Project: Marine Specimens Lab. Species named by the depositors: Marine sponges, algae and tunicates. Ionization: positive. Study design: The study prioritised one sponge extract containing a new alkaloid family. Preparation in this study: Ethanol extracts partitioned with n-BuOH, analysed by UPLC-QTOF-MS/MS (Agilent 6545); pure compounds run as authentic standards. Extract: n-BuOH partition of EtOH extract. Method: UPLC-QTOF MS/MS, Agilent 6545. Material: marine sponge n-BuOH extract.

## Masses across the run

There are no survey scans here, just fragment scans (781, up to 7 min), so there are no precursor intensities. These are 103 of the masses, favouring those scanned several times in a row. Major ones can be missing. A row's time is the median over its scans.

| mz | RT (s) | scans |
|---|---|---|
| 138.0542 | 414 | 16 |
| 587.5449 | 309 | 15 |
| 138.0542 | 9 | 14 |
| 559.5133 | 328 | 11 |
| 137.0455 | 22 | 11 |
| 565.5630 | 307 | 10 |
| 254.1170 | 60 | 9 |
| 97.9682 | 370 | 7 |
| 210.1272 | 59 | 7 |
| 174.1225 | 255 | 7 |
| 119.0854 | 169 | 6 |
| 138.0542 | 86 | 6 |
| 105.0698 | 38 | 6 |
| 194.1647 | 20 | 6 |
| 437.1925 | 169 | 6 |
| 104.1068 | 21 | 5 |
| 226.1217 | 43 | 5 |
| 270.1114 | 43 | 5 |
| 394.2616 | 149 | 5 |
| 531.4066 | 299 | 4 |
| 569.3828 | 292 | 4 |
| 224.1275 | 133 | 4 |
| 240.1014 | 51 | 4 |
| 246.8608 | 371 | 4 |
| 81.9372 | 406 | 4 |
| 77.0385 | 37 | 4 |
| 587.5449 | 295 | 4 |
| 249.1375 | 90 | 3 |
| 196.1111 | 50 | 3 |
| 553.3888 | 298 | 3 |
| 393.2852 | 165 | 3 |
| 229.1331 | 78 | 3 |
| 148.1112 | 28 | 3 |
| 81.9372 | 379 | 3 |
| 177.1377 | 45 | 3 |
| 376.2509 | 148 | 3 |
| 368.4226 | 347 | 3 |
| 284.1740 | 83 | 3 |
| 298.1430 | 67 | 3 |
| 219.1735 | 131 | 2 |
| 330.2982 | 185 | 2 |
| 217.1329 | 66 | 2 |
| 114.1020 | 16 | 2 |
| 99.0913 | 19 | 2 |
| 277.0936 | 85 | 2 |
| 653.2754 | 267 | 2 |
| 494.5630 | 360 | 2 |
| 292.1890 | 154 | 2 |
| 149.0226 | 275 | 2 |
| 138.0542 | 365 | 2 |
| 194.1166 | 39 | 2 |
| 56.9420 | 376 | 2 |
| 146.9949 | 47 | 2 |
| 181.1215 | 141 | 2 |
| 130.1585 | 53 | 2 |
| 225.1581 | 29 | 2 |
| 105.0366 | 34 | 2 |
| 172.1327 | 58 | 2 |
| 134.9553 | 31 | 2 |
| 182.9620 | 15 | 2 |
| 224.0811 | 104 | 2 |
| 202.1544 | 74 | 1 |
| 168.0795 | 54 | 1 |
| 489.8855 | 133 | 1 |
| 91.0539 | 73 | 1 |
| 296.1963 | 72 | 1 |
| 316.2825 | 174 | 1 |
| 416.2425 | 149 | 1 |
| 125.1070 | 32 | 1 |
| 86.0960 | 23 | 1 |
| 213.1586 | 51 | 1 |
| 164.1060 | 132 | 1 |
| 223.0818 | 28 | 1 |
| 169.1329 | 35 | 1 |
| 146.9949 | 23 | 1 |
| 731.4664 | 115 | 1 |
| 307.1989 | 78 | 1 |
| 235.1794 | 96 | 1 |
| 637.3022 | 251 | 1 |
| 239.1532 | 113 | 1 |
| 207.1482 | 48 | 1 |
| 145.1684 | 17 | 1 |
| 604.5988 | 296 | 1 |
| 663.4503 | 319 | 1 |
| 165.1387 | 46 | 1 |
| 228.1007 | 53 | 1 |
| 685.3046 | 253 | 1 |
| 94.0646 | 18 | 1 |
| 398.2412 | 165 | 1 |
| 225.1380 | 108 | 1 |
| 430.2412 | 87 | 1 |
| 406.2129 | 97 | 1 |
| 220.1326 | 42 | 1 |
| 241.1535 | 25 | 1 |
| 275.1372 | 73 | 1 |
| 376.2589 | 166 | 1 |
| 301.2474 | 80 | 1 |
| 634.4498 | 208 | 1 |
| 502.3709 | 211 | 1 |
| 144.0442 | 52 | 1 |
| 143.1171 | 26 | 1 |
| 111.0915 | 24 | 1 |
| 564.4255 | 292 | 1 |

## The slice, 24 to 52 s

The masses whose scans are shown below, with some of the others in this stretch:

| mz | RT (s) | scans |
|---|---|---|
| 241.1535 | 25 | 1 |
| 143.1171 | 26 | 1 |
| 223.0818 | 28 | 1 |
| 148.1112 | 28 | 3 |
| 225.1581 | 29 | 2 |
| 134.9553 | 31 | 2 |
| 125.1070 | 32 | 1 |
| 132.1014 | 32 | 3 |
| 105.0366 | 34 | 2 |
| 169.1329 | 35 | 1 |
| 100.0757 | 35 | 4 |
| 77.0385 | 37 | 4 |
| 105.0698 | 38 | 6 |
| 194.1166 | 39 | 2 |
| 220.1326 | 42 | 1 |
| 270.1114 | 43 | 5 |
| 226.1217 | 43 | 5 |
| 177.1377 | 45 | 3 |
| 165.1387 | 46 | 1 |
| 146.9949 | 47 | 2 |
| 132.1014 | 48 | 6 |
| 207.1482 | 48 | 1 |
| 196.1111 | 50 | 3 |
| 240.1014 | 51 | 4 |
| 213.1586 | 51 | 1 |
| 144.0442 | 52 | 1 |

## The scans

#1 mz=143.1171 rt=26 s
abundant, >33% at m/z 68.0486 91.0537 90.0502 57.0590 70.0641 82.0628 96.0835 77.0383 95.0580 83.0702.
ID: Tentative composition C7H15N2O+. Some main peaks are unassigned, so the spectrum may be mixed.

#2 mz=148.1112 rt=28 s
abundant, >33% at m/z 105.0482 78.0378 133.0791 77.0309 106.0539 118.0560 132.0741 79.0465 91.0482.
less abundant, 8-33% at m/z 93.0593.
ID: Ion formula C10H14N+; adduct and structure open. A better scan would help confirm this. Some main peaks are unassigned, so the spectrum may be mixed.

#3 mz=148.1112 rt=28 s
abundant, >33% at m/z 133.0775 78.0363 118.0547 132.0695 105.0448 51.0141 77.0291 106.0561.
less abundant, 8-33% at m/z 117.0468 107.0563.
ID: Ion formula C10H14N+; adduct and structure open. A better scan would help confirm this. Some main peaks are unassigned, so the spectrum may be mixed.

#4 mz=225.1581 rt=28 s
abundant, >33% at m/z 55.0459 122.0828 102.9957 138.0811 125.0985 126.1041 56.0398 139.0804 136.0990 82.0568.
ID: Tentative composition C12H21N2O2+. A better scan would help confirm this. Some main peaks are unassigned, so the spectrum may be mixed.

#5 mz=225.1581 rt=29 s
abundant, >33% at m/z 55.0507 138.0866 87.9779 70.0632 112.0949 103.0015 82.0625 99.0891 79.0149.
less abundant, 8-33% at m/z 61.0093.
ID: Tentative composition C12H21N2O2+. A better scan would help confirm this. Some main peaks are unassigned, so the spectrum may be mixed.

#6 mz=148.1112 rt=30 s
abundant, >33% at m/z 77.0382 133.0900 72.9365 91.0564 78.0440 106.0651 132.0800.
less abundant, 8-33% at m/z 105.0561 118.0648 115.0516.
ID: Ion formula C10H14N+; adduct and structure open. Confidence 0.99.
Assigned peaks: 132.0800 = C9H10N+; 118.0648 = C8H8N+; 106.0651 = C7H8N+; 77.0382 = C6H5+
Possible structures for C10H14N [M]+ (probability): ethenyl-dimethyl-phenylazanium, C=C[N+](C)(C)c1ccccc1 (8%); CC1C[N+]1(C)c1ccccc1 (in silico) (3%); something else (89%)

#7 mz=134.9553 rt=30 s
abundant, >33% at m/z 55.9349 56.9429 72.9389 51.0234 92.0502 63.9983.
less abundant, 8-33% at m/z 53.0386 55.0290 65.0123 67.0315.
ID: Likely iron adduct ion: FeC2H7OS+. Confidence 0.97.

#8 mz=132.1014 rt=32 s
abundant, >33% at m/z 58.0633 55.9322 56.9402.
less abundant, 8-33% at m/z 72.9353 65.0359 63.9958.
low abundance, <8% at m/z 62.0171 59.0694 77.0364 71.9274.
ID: Tentative composition C6H14NO2+. A better scan would help confirm this. Some main peaks are unassigned, so the spectrum may be mixed.

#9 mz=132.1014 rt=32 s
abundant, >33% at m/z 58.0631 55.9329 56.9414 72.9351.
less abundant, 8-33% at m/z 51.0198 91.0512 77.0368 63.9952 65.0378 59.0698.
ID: Ion formula C6H14NO2+; adduct and structure open. A better scan would help confirm this. Some main peaks are unassigned, so the spectrum may be mixed.

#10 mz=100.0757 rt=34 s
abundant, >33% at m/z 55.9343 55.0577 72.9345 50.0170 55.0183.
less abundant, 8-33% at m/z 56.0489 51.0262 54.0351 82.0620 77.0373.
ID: Ion C5H10NO+, likely [M+H]+ of C5H9NO; structure open. Some main peaks are unassigned, so the spectrum may be mixed.

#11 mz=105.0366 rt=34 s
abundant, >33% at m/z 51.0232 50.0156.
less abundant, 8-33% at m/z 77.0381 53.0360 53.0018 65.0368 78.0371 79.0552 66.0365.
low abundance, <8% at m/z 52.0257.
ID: Tentative composition C4H9OS+.

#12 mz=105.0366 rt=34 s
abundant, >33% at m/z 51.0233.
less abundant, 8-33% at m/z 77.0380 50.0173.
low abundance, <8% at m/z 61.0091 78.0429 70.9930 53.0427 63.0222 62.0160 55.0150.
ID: Formula candidates: C4H9OS+ 0.28. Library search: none.

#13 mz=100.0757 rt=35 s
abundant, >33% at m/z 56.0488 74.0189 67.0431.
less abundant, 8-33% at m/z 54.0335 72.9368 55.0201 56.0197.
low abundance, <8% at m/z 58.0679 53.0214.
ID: Ion C5H10NO+, likely [M+H]+ of C5H9NO; structure open.

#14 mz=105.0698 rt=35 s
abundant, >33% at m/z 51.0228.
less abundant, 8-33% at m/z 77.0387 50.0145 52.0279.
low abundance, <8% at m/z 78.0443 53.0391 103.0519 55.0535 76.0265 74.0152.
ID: Ion formula C8H9+; adduct and structure open. Confidence 1.00.
Assigned peaks: 77.0387 = C6H5+; 51.0228 = C4H3+

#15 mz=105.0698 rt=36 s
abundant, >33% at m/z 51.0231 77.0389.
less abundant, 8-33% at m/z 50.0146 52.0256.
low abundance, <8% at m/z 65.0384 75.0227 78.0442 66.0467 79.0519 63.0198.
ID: Ion formula C8H9+; adduct and structure open. Confidence 1.00.
Assigned peaks: 77.0389 = C6H5+; 65.0384 = C5H5+; 51.0231 = C4H3+

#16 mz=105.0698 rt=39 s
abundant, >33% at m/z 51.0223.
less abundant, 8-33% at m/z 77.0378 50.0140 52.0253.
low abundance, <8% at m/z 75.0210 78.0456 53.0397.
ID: Ion formula C8H9+; adduct and structure open. Confidence 1.00.
Assigned peaks: 77.0378 = C6H5+; 51.0223 = C4H3+

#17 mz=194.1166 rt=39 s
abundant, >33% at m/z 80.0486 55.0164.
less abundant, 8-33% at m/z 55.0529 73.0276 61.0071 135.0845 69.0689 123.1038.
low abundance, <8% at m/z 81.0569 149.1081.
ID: Ion C11H16NO2+, likely [M+H]+ of C11H15NO2; structure open. A better scan would help confirm this. Confidence 0.74.
Assigned peaks: 80.0486 = C5H6N+; 73.0276 = C3H5O2+; 69.0689 = C5H9+; 55.0529 = C4H7+; 55.0164 = C3H3O+

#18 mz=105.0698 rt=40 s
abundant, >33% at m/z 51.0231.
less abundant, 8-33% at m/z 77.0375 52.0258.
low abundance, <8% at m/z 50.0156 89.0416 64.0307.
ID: Ion formula C8H9+; adduct and structure open. Confidence 1.00.
Assigned peaks: 77.0375 = C6H5+; 51.0231 = C4H3+

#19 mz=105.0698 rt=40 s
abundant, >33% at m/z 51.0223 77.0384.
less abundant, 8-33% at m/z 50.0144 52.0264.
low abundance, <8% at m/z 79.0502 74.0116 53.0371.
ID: Ion formula C8H9+; adduct and structure open. Confidence 1.00.
Assigned peaks: 77.0384 = C6H5+; 51.0223 = C4H3+

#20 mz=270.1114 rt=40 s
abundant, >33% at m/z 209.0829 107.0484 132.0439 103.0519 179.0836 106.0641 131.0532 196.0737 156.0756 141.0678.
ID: Mass differences fit C5H7NO3 to 141.0678. Formula: undetermined. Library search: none.

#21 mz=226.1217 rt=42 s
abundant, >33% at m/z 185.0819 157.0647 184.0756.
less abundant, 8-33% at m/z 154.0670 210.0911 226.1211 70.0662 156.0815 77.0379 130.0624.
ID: Formula C15H15NO ([M+H]+), rings plus double bonds: 9. No structure assigned.
Assigned peaks: 226.1211 = C15H16NO+ precursor; 210.0911 = C14H12NO+; 184.0756 = C12H10NO+; 157.0647 = C11H9O+; 156.0815 = C11H10N+; 77.0379 = C6H5+; 70.0662 = C4H8N+

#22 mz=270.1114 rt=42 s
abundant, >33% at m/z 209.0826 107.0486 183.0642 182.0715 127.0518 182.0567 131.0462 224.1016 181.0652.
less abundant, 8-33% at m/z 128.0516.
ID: Ion C16H16NO3+, likely [M+H]+ of C16H15NO3; structure open. Some main peaks are unassigned, so the spectrum may be mixed.

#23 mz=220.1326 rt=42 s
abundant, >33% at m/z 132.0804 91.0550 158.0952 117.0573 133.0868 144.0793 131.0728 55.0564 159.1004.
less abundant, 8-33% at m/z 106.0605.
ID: Ion formula C13H18NO2+; adduct and structure open. Confidence 0.99.
Assigned peaks: 158.0952 = C11H12N+; 144.0793 = C10H10N+; 132.0804 = C9H10N+; 91.0550 = C7H7+
Possible structures for C13H17NO2 [M+H]+ (probability): alminoprofen, C=C(C)CNc1ccc(C(C)C(=O)O)cc1 (9%); 2-methyl-N,N-bis(oxiran-2-ylmethyl)aniline, Cc1ccccc1N(CC1CO1)CC1CO1 (7%); 4-methyl-N,N-bis(oxiran-2-ylmethyl)aniline, Cc1ccc(N(CC2CO2)CC2CO2)cc1 (6%); something else (78%)

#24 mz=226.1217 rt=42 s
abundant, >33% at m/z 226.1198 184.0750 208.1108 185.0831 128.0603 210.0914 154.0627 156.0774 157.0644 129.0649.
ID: Mass differences fit H2O to 208.1108, C3H6 to 184.0750. Formula candidates: C15H16NO+ 0.84. The first would be C15H15NO as [M+H]+. Under C15H16NO+: assigned ions: 210.0914 C14H12NO+, 208.1108 C15H14N+, 184.0750 C12H10NO+, 157.0644 C11H9O+. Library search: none.

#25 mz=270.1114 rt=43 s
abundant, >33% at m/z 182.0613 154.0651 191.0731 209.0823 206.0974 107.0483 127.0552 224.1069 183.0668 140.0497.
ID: Ion C16H16NO3+, likely [M+H]+ of C16H15NO3; structure open. Confidence 0.91.
Assigned peaks: 224.1069 = C15H14NO+; 206.0974 = C15H12N+; 182.0613 = C12H8NO+; 154.0651 = C11H8N+; 140.0497 = C10H6N+; 127.0552 = C10H7+; 107.0483 = C7H7O+

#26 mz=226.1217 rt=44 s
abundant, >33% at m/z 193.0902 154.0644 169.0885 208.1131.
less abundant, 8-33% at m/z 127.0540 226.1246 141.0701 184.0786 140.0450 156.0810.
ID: Ion formula C15H16NO+; adduct and structure open. Confidence 0.92.
Assigned peaks: 226.1246 = C15H16NO+ precursor; 208.1131 = C15H14N+; 156.0810 = C11H10N+; 154.0644 = C11H8N+; 141.0701 = C11H9+; 127.0540 = C10H7+

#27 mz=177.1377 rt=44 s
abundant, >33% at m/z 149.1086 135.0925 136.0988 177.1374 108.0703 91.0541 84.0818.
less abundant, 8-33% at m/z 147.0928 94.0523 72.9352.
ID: Ion C11H17N2+, likely [M+H]+ of C11H16N2; structure open. Confidence 0.83.
Assigned peaks: 177.1374 = C11H17N2+ precursor; 149.1086 = C9H13N2+; 147.0928 = C9H11N2+; 135.0925 = C8H11N2+; 91.0541 = C7H7+; 84.0818 = C5H10N+

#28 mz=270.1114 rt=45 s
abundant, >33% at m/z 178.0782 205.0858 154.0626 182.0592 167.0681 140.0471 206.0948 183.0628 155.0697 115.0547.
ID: Ion C16H16NO3+, likely [M+H]+ of C16H15NO3; structure open.

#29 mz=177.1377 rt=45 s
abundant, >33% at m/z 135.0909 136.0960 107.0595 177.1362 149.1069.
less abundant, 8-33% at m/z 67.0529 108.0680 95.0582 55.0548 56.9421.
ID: Ion C11H17N2+, likely [M+H]+ of C11H16N2; structure open. Confidence 0.89.
Assigned peaks: 149.1069 = C9H13N2+; 135.0909 = C8H11N2+; 107.0595 = C6H7N2+; 67.0529 = C5H7+; 55.0548 = C4H7+

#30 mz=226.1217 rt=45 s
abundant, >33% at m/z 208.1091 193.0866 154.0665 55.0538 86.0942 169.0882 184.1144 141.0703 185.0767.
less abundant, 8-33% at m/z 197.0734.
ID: Ion C15H16NO+, likely [M+H]+ of C15H15NO; structure open. Some main peaks are unassigned, so the spectrum may be mixed.

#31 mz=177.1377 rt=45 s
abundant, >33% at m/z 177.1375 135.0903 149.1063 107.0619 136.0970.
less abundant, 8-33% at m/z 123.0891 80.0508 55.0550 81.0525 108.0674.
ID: Ion C11H17N2+, likely [M+H]+ of C11H16N2; structure open. Confidence 0.87.
Assigned peaks: 177.1375 = C11H17N2+ precursor; 149.1063 = C9H13N2+; 135.0903 = C8H11N2+; 80.0508 = C5H6N+; 55.0550 = C4H7+

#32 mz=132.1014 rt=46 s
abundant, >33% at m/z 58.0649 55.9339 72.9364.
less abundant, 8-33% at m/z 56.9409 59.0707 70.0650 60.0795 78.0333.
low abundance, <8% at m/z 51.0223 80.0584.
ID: Ion C6H14NO2+, likely [M+H]+ of C6H13NO2; structure open. Some main peaks are unassigned, so the spectrum may be mixed.

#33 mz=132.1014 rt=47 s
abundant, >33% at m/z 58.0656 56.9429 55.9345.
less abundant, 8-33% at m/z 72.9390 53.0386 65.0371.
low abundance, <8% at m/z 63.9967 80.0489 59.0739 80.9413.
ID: Ion C6H14NO2+, likely [M+H]+ of C6H13NO2; structure open. Confidence 0.72. Likely class: Carboxylic acids and derivatives.
Assigned peaks: 80.0489 = C5H6N+; 65.0371 = C5H5+; 58.0656 = C3H8N+; 53.0386 = C4H5+

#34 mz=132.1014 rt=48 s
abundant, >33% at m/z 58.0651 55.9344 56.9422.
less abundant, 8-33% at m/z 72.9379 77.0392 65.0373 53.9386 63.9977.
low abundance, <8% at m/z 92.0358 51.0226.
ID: Ion C6H14NO2+, likely [M+H]+ of C6H13NO2; structure open. Some main peaks are unassigned, so the spectrum may be mixed.

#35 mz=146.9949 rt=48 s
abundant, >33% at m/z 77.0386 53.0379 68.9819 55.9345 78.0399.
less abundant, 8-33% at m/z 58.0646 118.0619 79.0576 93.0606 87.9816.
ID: Likely inorganic or metal-containing ion. A better scan would help confirm this. Confidence 0.67.

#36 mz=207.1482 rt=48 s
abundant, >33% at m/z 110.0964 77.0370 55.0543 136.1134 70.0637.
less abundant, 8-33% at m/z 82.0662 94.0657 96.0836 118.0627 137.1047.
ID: Ion C12H19N2O+, likely [M+H]+ of C12H18N2O; structure open. A better scan would help confirm this. Confidence 0.72.
Assigned peaks: 136.1134 = C9H14N+; 110.0964 = C7H12N+; 94.0657 = C6H8N+; 82.0662 = C5H8N+; 77.0370 = C6H5+; 70.0637 = C4H8N+; 55.0543 = C4H7+
Possible structures for C12H18N2O [M+H]+ (probability): Agrocybenine, CC1=C2NC(C)(C)CC2=NC(C)(C)C1=O (15%); something else (85%)

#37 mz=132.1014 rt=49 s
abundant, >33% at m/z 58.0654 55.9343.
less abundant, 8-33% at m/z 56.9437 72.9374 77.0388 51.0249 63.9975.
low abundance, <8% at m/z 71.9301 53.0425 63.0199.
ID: Ion C6H14NO2+, likely [M+H]+ of C6H13NO2; structure open. Confidence 0.70. Likely class: Carboxylic acids and derivatives.
Assigned peaks: 58.0654 = C3H8N+

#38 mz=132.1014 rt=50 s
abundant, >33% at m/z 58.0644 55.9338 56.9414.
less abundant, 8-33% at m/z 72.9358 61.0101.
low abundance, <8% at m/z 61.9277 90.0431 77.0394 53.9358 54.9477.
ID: Ion C6H14NO2+, likely [M+H]+ of C6H13NO2; structure open. Some main peaks are unassigned, so the spectrum may be mixed.

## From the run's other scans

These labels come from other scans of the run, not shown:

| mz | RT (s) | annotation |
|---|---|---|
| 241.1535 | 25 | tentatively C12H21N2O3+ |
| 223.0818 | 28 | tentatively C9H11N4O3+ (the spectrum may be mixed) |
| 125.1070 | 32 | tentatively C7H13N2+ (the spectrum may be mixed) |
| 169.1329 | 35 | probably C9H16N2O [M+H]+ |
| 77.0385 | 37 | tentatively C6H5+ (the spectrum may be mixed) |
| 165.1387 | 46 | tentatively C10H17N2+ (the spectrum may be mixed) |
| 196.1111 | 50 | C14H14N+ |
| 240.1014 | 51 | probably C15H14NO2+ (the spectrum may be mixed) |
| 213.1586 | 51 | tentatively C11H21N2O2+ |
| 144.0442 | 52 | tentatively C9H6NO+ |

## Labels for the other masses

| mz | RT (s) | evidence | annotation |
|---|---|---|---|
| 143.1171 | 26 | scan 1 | tentatively C7H15N2O+ (the spectrum may be mixed) |
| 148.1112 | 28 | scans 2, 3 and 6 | probably C10H14N+ (the spectrum may be mixed) |
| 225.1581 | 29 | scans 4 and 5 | tentatively C12H21N2O2+ (the spectrum may be mixed) |
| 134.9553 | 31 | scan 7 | probably an iron adduct ion |
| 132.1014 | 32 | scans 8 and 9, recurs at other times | tentatively C6H14NO2+ (the spectrum may be mixed) (perhaps background, or a peak's tail) |
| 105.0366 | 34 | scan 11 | tentatively C4H9OS+ |
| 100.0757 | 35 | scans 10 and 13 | probably C5H9NO [M+H]+ (the spectrum may be mixed) |
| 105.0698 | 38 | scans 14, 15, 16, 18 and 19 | C8H9+ |
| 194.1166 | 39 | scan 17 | probably C11H15NO2 [M+H]+ |
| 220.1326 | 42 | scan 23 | C13H18NO2+ |
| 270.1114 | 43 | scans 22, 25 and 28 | probably C16H15NO3 [M+H]+ (the spectrum may be mixed) |
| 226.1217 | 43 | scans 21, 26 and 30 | probably C15H15NO [M+H]+ |
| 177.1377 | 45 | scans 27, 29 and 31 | probably C11H16N2 [M+H]+ |
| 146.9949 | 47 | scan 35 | probably an inorganic or metal-containing ion |
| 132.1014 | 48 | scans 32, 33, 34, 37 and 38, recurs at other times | probably C6H13NO2 [M+H]+ (the spectrum may be mixed) (perhaps background, or a peak's tail) |
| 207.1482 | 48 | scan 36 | probably C12H18N2O [M+H]+ |